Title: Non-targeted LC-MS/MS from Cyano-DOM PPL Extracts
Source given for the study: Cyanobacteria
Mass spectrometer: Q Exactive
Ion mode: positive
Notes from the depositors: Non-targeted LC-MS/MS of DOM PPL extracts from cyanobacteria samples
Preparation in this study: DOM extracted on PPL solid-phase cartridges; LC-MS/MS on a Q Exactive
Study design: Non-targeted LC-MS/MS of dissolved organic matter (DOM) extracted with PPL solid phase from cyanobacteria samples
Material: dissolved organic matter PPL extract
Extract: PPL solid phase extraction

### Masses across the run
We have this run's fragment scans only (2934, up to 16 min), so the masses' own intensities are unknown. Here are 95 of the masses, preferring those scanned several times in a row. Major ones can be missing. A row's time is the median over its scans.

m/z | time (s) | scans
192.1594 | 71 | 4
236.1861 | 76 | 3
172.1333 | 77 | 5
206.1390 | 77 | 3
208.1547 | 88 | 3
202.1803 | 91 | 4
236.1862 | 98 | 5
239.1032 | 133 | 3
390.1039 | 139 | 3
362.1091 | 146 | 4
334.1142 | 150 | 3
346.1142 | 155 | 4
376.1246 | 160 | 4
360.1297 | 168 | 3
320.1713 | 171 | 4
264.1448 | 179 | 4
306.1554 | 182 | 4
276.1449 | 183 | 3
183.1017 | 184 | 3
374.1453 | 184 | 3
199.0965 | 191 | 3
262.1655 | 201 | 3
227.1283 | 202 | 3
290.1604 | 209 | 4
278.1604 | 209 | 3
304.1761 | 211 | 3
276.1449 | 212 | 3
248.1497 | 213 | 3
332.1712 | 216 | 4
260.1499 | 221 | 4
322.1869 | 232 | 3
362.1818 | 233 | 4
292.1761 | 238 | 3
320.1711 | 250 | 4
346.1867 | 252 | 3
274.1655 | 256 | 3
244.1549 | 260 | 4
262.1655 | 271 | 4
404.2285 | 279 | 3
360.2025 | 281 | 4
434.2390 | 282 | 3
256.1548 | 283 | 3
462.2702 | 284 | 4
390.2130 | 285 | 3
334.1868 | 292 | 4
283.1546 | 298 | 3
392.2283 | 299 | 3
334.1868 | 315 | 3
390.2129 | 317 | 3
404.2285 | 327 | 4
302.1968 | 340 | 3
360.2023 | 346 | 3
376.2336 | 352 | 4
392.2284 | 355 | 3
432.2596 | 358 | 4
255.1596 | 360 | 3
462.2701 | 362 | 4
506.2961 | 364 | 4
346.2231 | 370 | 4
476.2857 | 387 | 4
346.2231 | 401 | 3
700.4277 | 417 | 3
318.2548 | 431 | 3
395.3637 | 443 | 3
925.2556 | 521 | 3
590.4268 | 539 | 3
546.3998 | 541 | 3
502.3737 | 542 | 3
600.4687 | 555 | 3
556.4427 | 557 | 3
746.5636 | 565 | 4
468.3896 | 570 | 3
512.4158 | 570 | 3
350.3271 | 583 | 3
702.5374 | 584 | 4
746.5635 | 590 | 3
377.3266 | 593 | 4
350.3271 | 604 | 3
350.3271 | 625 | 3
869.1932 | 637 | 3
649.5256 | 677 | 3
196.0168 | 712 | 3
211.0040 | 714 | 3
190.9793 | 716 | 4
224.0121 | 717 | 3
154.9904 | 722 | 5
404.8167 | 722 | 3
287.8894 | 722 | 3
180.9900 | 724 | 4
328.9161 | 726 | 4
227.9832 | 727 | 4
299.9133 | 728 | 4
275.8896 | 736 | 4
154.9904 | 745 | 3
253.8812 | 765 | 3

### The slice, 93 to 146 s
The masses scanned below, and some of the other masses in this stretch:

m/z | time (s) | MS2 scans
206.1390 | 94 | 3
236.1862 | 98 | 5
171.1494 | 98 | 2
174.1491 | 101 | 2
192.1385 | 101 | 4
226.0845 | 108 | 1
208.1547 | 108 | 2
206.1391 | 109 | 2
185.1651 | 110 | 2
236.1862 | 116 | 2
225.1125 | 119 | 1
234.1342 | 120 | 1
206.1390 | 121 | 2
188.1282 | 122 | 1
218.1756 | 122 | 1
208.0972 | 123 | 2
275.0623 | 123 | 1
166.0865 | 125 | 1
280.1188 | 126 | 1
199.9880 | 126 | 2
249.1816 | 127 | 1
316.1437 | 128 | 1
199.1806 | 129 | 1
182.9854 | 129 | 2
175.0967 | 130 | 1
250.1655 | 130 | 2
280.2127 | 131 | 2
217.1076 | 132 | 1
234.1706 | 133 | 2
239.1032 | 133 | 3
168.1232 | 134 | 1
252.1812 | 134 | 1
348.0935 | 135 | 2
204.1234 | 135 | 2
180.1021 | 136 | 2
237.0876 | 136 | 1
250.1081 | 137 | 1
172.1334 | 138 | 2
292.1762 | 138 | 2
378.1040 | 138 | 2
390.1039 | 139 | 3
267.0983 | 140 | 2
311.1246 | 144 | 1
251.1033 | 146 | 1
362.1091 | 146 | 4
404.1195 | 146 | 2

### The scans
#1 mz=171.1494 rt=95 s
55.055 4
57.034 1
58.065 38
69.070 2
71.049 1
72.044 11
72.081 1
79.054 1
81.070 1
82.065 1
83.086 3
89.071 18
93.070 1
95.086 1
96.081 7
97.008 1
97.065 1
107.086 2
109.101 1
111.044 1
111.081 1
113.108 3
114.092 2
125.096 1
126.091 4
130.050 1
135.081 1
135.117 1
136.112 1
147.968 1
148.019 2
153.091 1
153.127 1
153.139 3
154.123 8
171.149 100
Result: Likely formula C9H18N2O ([M+H]+, ion C9H19N2O+).
Candidates for C9H18N2O [M+H]+, with the chance of each:
- CC1(C)CC(=NO)CC(C)(C)N1 (0.10)
- other (0.90)
Fragment ions:
- 55.055 C4H7+ (C5H12N2O lost)
- 58.065 C3H8N+ (C6H11NO lost)
- 69.070 C5H9+ (C4H10N2O lost)
- 72.044 C3H6NO+ (C6H13N lost)
- 83.086 C6H11+ (C3H8N2O lost)
- 89.071 C3H9N2O+ (C6H10 lost)
- 96.081 C6H10N+ (C3H9NO lost)
- 107.086 C8H11+
- 113.108 C6H13N2+ (C3H6O lost)
- 114.092 C6H12NO+ (C3H7N lost)
- 126.091 C7H12NO+ (C2H7N lost)
- 153.139 C9H17N2+ (H2O lost)
- 154.123 C9H16NO+ (NH3 lost)
- 171.149 precursor

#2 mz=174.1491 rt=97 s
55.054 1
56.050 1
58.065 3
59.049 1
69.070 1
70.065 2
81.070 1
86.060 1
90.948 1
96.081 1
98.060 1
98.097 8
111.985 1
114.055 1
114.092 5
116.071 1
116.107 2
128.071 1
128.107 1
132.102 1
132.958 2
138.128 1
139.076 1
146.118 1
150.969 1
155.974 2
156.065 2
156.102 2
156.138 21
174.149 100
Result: The ion is C9H20NO2+.
Fragment ions:
- 55.054 C4H7+ (C5H13NO2 lost)
- 56.050 C3H6N+ (C6H14O2 lost)
- 58.065 C3H8N+ (C6H12O2 lost)
- 59.049 C3H7O+ (C6H13NO lost)
- 70.065 C4H8N+ (C5H12O2 lost)
- 81.070 C6H9+
- 86.060 C4H8NO+ (C5H12O lost)
- 96.081 C6H10N+
- 98.097 C6H12N+ (C3H8O2 lost)
- 114.092 C6H12NO+ (C3H8O lost)
- 116.071 C5H10NO2+ (C4H10 lost)
- 116.107 C6H14NO+ (C3H6O lost)
- 128.107 C7H14NO+ (C2H6O lost)
- 132.102 C6H14NO2+ (C3H6 lost)
- 138.128 C9H16N+ (2 H2O lost)
- 156.138 C9H18NO+ (H2O lost)
- 174.149 precursor

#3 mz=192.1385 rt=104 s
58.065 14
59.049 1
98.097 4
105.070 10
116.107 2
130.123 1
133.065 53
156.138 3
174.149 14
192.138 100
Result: The ion is C12H18NO+.
Candidates for C12H18NO [M]+, with the chance of each:
- (4-acetylphenyl)methyl-trimethylazanium, CC(=O)c1ccc(C[N+](C)(C)C)cc1 (0.46)
- trimethyl-(2-oxo-3-phenylpropyl)azanium, C[N+](C)(C)CC(=O)Cc1ccccc1 (0.06)
- trimethyl-(2-oxo-1-phenylpropyl)azanium, CC(=O)C(c1ccccc1)[N+](C)(C)C (0.05)
- other (0.43)
Fragment ions:
- 58.065 C3H8N+ (C9H10O lost)
- 98.097 C6H12N+ (C6H6O lost)
- 105.070 C8H9+ (C4H9NO lost)
- 133.065 C9H9O+ (C3H9N lost)
- 192.138 precursor

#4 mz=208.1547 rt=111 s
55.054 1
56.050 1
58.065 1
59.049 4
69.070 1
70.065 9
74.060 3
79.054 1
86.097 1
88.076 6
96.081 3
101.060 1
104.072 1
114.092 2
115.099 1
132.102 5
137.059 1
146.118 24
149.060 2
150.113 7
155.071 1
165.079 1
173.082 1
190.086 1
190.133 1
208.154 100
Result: The ion is C9H22NO4+.
Candidates for C9H22NO4 [M]+, with the chance of each:
- tris(2-hydroxyethyl)-(2-hydroxypropyl)azanium, CC(O)C[N+](CCO)(CCO)CCO (0.19)
- other (0.81)
Fragment ions:
- 58.065 C3H8N+ (C6H14O4 lost)
- 59.049 C3H7O+ (C6H15NO3 lost)
- 70.065 C4H8N+
- 74.060 C3H8NO+ (C6H14O3 lost)
- 88.076 C4H10NO+ (C5H12O3 lost)
- 96.081 C6H10N+
- 114.092 C6H12NO+
- 132.102 C6H14NO2+ (C3H8O2 lost)
- 146.118 C7H16NO2+ (C2H6O2 lost)
- 150.113 C6H16NO3+ (C3H6O lost)
- 208.154 precursor

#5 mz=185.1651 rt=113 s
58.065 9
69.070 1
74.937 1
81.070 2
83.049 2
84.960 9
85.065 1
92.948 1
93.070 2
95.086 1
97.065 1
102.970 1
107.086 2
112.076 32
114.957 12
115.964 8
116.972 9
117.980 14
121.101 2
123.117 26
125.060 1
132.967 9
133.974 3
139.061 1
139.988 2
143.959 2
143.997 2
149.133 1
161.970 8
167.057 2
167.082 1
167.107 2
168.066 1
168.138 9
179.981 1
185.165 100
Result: The ion is C10H21N2O+.
Fragment ions:
- 58.065 C3H8N+ (C7H13NO lost)
- 69.070 C5H9+ (C5H12N2O lost)
- 81.070 C6H9+ (C4H12N2O lost)
- 83.049 C5H7O+ (C5H14N2 lost)
- 85.065 C5H9O+ (C5H12N2 lost)
- 93.070 C7H9+
- 97.065 C6H9O+ (C4H12N2 lost)
- 107.086 C8H11+
- 112.076 C6H10NO+ (C4H11N lost)
- 121.101 C9H13+
- 123.117 C9H15+ (CH6N2O lost)
- 168.138 C10H18NO+ (NH3 lost)
- 185.165 precursor

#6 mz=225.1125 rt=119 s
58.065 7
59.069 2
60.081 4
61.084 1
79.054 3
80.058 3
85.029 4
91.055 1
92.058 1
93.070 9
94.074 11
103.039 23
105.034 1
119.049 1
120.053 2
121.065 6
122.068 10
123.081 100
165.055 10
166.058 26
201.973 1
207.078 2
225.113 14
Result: Best ion formula, uncertain: C12H17O4+.
Fragment ions:
- 93.070 C7H9+ (C5H8O4 lost)
- 103.039 C4H7O3+ (C8H10O lost)
- 121.065 C8H9O+ (C4H8O3 lost)
- 165.055 C9H9O3+ (C3H8O lost)
- 225.113 precursor

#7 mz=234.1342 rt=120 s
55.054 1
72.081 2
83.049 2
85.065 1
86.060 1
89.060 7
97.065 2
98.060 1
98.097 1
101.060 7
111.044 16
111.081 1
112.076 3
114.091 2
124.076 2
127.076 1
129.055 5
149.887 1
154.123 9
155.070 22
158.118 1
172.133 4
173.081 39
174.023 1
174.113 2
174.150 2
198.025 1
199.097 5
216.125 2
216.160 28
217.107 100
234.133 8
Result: The ion is C10H20NO5+.
Fragment ions:
- 89.060 C4H9O2+ (C6H11NO3 lost)
- 101.060 C5H9O2+ (C5H11NO3 lost)
- 111.044 C6H7O2+
- 129.055 C6H9O3+ (C4H11NO2 lost)
- 154.123 C9H16NO+ (CH4O4 lost)
- 155.070 C8H11O3+
- 173.081 C8H13O4+ (C2H7NO lost)
- 199.097 C10H15O4+ (H2O + NH3 lost)
- 217.107 C10H17O5+ (NH3 lost)
- 234.133 precursor

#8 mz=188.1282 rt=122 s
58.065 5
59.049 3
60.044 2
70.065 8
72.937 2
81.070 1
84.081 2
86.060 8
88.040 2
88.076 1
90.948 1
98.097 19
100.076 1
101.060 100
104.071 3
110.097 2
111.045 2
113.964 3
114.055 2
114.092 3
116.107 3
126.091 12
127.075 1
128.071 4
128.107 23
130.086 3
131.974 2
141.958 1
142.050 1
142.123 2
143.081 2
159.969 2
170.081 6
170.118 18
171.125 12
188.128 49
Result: The ion is C9H18NO3+.
Fragment ions:
- 58.065 C3H8N+ (C6H10O3 lost)
- 70.065 C4H8N+ (C5H10O3 lost)
- 86.060 C4H8NO+ (C5H10O2 lost)
- 98.097 C6H12N+ (C3H6O3 lost)
- 101.060 C5H9O2+ (C4H9NO lost)
- 126.091 C7H12NO+ (C2H6O2 lost)
- 128.107 C7H14NO+ (C2H4O2 lost)
- 170.118 C9H16NO2+ (H2O lost)
- 188.128 precursor

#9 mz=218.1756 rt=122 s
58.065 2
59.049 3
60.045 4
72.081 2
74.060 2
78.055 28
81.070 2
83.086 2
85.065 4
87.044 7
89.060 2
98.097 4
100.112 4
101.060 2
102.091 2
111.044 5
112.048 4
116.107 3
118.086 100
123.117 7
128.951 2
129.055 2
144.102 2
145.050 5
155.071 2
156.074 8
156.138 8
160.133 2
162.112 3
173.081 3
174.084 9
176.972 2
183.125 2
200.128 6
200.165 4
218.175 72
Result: Likely formula C11H23NO3 ([M+H]+, ion C11H24NO3+).
Fragment ions:
- 60.045 C2H6NO+ (C9H18O2 lost)
- 78.055 C2H8NO2+ (C9H16O lost)
- 87.044 C4H7O2+ (C7H17NO lost)
- 98.097 C6H12N+ (C5H12O3 lost)
- 100.112 C6H14N+ (C5H10O3 lost)
- 111.044 C6H7O2+
- 118.086 C5H12NO2+ (C6H12O lost)
- 123.117 C9H15+
- 156.138 C9H18NO+ (C2H6O2 lost)
- 218.175 precursor

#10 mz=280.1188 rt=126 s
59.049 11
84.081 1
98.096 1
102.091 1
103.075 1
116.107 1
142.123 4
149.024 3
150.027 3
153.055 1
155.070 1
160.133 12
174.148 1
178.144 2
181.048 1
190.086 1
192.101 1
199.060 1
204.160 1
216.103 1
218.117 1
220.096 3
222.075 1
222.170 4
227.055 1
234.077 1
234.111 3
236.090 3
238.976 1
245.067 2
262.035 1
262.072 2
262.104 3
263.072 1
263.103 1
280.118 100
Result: Best ion formula, uncertain: C14H18NO5+.

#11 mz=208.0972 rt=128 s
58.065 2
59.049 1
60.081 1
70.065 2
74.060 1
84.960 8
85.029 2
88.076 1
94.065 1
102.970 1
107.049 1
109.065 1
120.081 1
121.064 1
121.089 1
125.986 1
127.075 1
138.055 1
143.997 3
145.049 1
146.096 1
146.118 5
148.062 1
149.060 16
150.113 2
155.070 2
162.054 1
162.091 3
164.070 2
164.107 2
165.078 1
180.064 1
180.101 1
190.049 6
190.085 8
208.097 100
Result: Likely formula C11H13NO3 ([M+H]+, ion C11H14NO3+).
Fragment ions:
- 58.065 C3H8N+ (C8H6O3 lost)
- 59.049 C3H7O+ (C8H7NO2 lost)
- 60.081 C3H10N+ (C8H4O3 lost)
- 70.065 C4H8N+ (C7H6O3 lost)
- 74.060 C3H8NO+ (C8H6O2 lost)
- 85.029 C4H5O2+ (C7H9NO lost)
- 88.076 C4H10NO+ (C7H4O2 lost)
- 94.065 C6H8N+ (C5H6O3 lost)
- 107.049 C7H7O+ (C4H7NO2 lost)
- 109.065 C7H9O+ (C4H5NO2 lost)
- 120.081 C8H10N+ (C3H4O3 lost)
- 121.064 C8H9O+ (C3H5NO2 lost)
- 127.075 C7H11O2+ (C4H3NO lost)
- 138.055 C7H8NO2+ (C4H6O lost)
- 146.096 C10H12N+ (CH2O3 lost)
- 149.060 C9H9O2+ (C2H5NO lost)
- 155.070 C8H11O3+ (C3H3N lost)
- 162.054 C9H8NO2+ (C2H6O lost)
- 162.091 C10H12NO+ (CH2O2 lost)
- 164.070 C9H10NO2+ (C2H4O lost)
- 164.107 C10H14NO+ (CO2 lost)
- 180.101 C10H14NO2+ (CO lost)
- 190.085 C11H12NO2+ (H2O lost)
- 208.097 precursor

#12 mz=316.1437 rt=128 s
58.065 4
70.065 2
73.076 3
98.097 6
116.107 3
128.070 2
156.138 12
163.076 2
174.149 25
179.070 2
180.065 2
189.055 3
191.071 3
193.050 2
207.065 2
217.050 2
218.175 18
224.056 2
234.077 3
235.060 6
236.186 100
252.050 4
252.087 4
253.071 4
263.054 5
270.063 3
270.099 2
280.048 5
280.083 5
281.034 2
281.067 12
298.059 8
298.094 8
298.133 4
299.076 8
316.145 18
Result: Best ion formula, uncertain: C11H26NO7S+. Likely class: Organic sulfuric acids and derivatives.
Candidates for C11H25NO7S [M+H]+, with the chance of each:
- CC(O)CN(CC(C)O)CC(C)OCCOS(=O)(=O)O (in silico) (0.12)
- other (0.88)
Fragment ions:
- 58.065 C3H8N+
- 98.097 C6H12N+
- 156.138 C9H18NO+
- 174.149 C9H20NO2+ (C2H6O5S lost)
- 218.175 C11H24NO3+ (H2O4S lost)
- 236.186 C11H26NO4+ (SO3 lost)
- 316.145 precursor

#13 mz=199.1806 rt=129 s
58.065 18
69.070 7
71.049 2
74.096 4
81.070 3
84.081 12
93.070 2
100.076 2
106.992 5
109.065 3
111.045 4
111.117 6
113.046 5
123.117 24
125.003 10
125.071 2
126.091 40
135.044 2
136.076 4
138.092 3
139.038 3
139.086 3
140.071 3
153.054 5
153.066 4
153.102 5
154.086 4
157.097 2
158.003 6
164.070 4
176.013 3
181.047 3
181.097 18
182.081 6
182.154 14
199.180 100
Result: Tentatively N-(2,2,6,6-tetramethylpiperidin-4-yl)acetamide, CC(=O)NC1CC(C)(C)NC(C)(C)C1 or a related isomer (C11H22N2O, [M+H]+).
Candidates for C11H22N2O [M+H]+, with the chance of each:
- N-(2,2,6,6-tetramethylpiperidin-4-yl)acetamide, CC(=O)NC1CC(C)(C)NC(C)(C)C1 (0.29)
- other (0.71)
Fragment ions:
- 58.065 C3H8N+ (C8H15NO lost)
- 69.070 C5H9+ (C6H14N2O lost)
- 71.049 C4H7O+ (C7H16N2 lost)
- 74.096 C4H12N+ (C7H11NO lost)
- 81.070 C6H9+ (C5H14N2O lost)
- 84.081 C5H10N+ (C6H13NO lost)
- 93.070 C7H9+
- 100.076 C5H10NO+ (C6H13N lost)
- 109.065 C7H9O+
- 111.117 C8H15+ (C3H8N2O lost)
- 123.117 C9H15+ (C2H8N2O lost)
- 126.091 C7H12NO+ (C4H11N lost)
- 182.154 C11H20NO+ (NH3 lost)
- 199.180 precursor

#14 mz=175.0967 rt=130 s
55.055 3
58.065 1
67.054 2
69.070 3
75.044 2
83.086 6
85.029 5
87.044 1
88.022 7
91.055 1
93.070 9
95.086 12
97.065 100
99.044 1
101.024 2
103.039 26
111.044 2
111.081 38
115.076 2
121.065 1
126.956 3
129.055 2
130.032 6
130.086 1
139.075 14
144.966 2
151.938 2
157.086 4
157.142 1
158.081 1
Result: Likely formula C8H14O4 ([M+H]+, ion C8H15O4+).
Fragment ions:
- 83.086 C6H11+ (C2H4O4 lost)
- 85.029 C4H5O2+ (C4H10O2 lost)
- 93.070 C7H9+
- 95.086 C7H11+ (CH4O4 lost)
- 97.065 C6H9O+ (C2H6O3 lost)
- 103.039 C4H7O3+ (C4H8O lost)
- 111.081 C7H11O+ (CH2O2 + H2O lost)
- 139.075 C8H11O2+ (2 H2O lost)

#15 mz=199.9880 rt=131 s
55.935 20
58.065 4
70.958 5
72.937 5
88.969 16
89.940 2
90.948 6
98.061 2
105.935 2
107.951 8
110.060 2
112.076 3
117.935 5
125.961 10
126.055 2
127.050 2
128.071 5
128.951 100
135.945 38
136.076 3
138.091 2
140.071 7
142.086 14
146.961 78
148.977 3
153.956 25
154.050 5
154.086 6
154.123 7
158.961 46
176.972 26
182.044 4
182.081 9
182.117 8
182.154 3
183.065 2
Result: Likely inorganic or metal-containing ion.

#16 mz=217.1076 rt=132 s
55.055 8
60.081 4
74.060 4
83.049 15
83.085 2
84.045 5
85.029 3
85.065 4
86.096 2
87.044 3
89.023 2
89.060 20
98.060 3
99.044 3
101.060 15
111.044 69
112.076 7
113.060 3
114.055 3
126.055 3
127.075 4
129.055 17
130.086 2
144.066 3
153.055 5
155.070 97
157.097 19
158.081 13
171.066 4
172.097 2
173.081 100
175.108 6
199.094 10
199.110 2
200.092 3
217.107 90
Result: The ion is C10H17O5+.
Fragment ions:
- 55.055 C4H7+ (C6H10O5 lost)
- 83.049 C5H7O+ (C5H10O4 lost)
- 89.060 C4H9O2+ (C6H8O3 lost)
- 101.060 C5H9O2+ (C5H8O3 lost)
- 111.044 C6H7O2+ (C4H10O3 lost)
- 127.075 C7H11O2+ (C3H6O3 lost)
- 129.055 C6H9O3+ (C4H8O2 lost)
- 153.055 C8H9O3+
- 155.070 C8H11O3+ (C2H6O2 lost)
- 171.066 C8H11O4+ (C2H6O lost)
- 173.081 C8H13O4+ (C2H4O lost)
- 217.107 precursor

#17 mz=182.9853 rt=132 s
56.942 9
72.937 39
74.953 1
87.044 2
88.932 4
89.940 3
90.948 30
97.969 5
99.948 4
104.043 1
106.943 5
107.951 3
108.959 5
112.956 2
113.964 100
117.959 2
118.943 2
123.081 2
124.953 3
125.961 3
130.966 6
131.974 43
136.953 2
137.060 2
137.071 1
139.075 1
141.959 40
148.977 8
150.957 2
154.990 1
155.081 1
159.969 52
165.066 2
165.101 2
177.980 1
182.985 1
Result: Likely inorganic or metal-containing ion.

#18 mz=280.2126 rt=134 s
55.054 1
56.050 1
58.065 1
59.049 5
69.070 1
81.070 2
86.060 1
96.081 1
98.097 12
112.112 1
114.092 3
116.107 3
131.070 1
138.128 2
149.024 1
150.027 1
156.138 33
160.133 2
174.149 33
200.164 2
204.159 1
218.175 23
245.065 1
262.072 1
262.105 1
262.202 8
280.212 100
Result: Likely formula C13H29NO5 ([M+H]+, ion C13H30NO5+).
Fragment ions:
- 59.049 C3H7O+
- 81.070 C6H9+
- 98.097 C6H12N+
- 114.092 C6H12NO+
- 116.107 C6H14NO+ (C7H16O4 lost)
- 138.128 C9H16N+
- 160.133 C8H18NO2+ (C5H12O3 lost)
- 174.149 C9H20NO2+ (C4H10O3 lost)
- 200.164 C11H22NO2+
- 218.175 C11H24NO3+ (C2H6O2 lost)
- 262.202 C13H28NO4+ (H2O lost)
- 280.212 precursor

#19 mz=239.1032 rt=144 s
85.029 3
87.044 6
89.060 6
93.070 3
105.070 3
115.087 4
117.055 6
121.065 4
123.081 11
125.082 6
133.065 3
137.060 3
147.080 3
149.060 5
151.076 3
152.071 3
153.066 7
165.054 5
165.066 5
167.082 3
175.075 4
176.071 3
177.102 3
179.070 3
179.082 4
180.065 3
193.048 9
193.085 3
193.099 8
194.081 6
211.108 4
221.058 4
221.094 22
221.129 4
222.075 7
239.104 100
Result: Likely formula C11H14N2O4 ([M+H]+, ion C11H15N2O4+).
Candidates for C11H14N2O4 [M+H]+, with the chance of each:
- 4-AHCP, NC(CC1=CCCCc2o[nH]c(=O)c21)C(=O)O (0.08)
- Dietziamide C, CC1NC(=O)C(CC2=C(O)C(C)NC2=O)=C1O (0.06)
- other (0.86)
Fragment ions:
- 85.029 C4H5O2+ (C7H10N2O2 lost)
- 87.044 C4H7O2+ (C7H8N2O2 lost)
- 89.060 C4H9O2+ (C7H6N2O2 lost)
- 93.070 C7H9+ (C4H6N2O4 lost)
- 105.070 C8H9+ (C3H6N2O4 lost)
- 115.087 C5H11N2O+ (C6H4O3 lost)
- 117.055 C5H9O3+ (C6H6N2O lost)
- 121.065 C8H9O+ (C3H6N2O3 lost)
- 133.065 C9H9O+ (C2H6N2O3 lost)
- 137.060 C8H9O2+ (C3H6N2O2 lost)
- 147.080 C10H11O+ (CH4N2O3 lost)
- 149.060 C9H9O2+ (C2H6N2O2 lost)
- 151.076 C9H11O2+ (C2H4N2O2 lost)
- 152.071 C8H10NO2+ (C3H5NO2 lost)
- 153.066 C7H9N2O2+ (C4H6O2 lost)
- 165.054 C9H9O3+ (C2H6N2O lost)
- 165.066 C8H9N2O2+ (C3H6O2 lost)
- 167.082 C8H11N2O2+ (C3H4O2 lost)
- 176.071 C10H10NO2+ (CH5NO2 lost)
- 177.102 C10H13N2O+ (CH2O3 lost)
- 179.070 C10H11O3+ (CH4N2O lost)
- 179.082 C9H11N2O2+ (C2H4O2 lost)
- 180.065 C9H10NO3+ (C2H5NO lost)
- 194.081 C10H12NO3+ (CH3NO lost)
- 211.108 C10H15N2O3+ (CO lost)
- 221.094 C11H13N2O3+ (H2O lost)
- 222.075 C11H12NO4+ (NH3 lost)
- 239.104 precursor

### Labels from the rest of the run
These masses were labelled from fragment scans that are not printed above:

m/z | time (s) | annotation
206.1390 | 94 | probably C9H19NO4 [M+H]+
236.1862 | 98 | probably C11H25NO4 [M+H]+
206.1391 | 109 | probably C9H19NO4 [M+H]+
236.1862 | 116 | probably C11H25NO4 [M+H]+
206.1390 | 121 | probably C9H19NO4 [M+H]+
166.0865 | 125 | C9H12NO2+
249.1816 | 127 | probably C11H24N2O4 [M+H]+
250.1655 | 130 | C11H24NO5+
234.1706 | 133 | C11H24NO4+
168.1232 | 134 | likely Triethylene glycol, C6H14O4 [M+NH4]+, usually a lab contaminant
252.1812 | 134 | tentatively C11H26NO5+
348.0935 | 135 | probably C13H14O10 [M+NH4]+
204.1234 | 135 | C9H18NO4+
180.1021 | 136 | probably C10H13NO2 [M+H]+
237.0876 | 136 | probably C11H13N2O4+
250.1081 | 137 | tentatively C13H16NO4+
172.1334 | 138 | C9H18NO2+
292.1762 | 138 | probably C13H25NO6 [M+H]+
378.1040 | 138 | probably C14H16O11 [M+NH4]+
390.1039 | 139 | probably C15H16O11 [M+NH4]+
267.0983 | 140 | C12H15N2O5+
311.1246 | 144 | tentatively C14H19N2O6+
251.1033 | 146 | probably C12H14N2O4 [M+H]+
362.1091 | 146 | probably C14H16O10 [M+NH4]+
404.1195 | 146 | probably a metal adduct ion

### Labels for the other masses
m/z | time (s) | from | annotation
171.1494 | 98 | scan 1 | probably C9H18N2O [M+H]+
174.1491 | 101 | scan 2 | C9H20NO2+
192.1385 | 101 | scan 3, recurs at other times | C12H18NO+ (perhaps background, or a peak's tail)
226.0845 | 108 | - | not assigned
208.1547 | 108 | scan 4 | C9H22NO4+
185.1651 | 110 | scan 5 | C10H21N2O+
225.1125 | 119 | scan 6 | tentatively C12H17O4+
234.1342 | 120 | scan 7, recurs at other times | C10H20NO5+ (perhaps background, or a peak's tail)
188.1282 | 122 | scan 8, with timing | probably [M+H-H2O]+ of the molecule that gives 206.1390 (C9H19NO4)
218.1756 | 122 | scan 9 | probably C11H23NO3 [M+H]+
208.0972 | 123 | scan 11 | probably C11H13NO3 [M+H]+
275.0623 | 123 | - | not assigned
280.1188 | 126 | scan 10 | tentatively C14H18NO5+
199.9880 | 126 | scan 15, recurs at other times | probably an inorganic or metal-containing ion (perhaps background, or a peak's tail)
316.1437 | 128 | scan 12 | tentatively C11H26NO7S+
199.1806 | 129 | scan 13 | tentatively N-(2,2,6,6-tetramethylpiperidin-4-yl)acetamide or an isomer, C11H22N2O [M+H]+, usually a lab contaminant
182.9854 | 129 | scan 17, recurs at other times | probably an inorganic or metal-containing ion (perhaps background, or a peak's tail)
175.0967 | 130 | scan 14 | probably C8H14O4 [M+H]+
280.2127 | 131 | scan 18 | probably C13H29NO5 [M+H]+
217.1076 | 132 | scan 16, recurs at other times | C10H17O5+ (perhaps background, or a peak's tail)
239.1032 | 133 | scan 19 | probably C11H14N2O4 [M+H]+

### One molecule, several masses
- At 121 s, 2 masses probably come from one molecule, C9H19NO4: 206.1390 [M+H]+ and 188.1282 [M+H-H2O]+.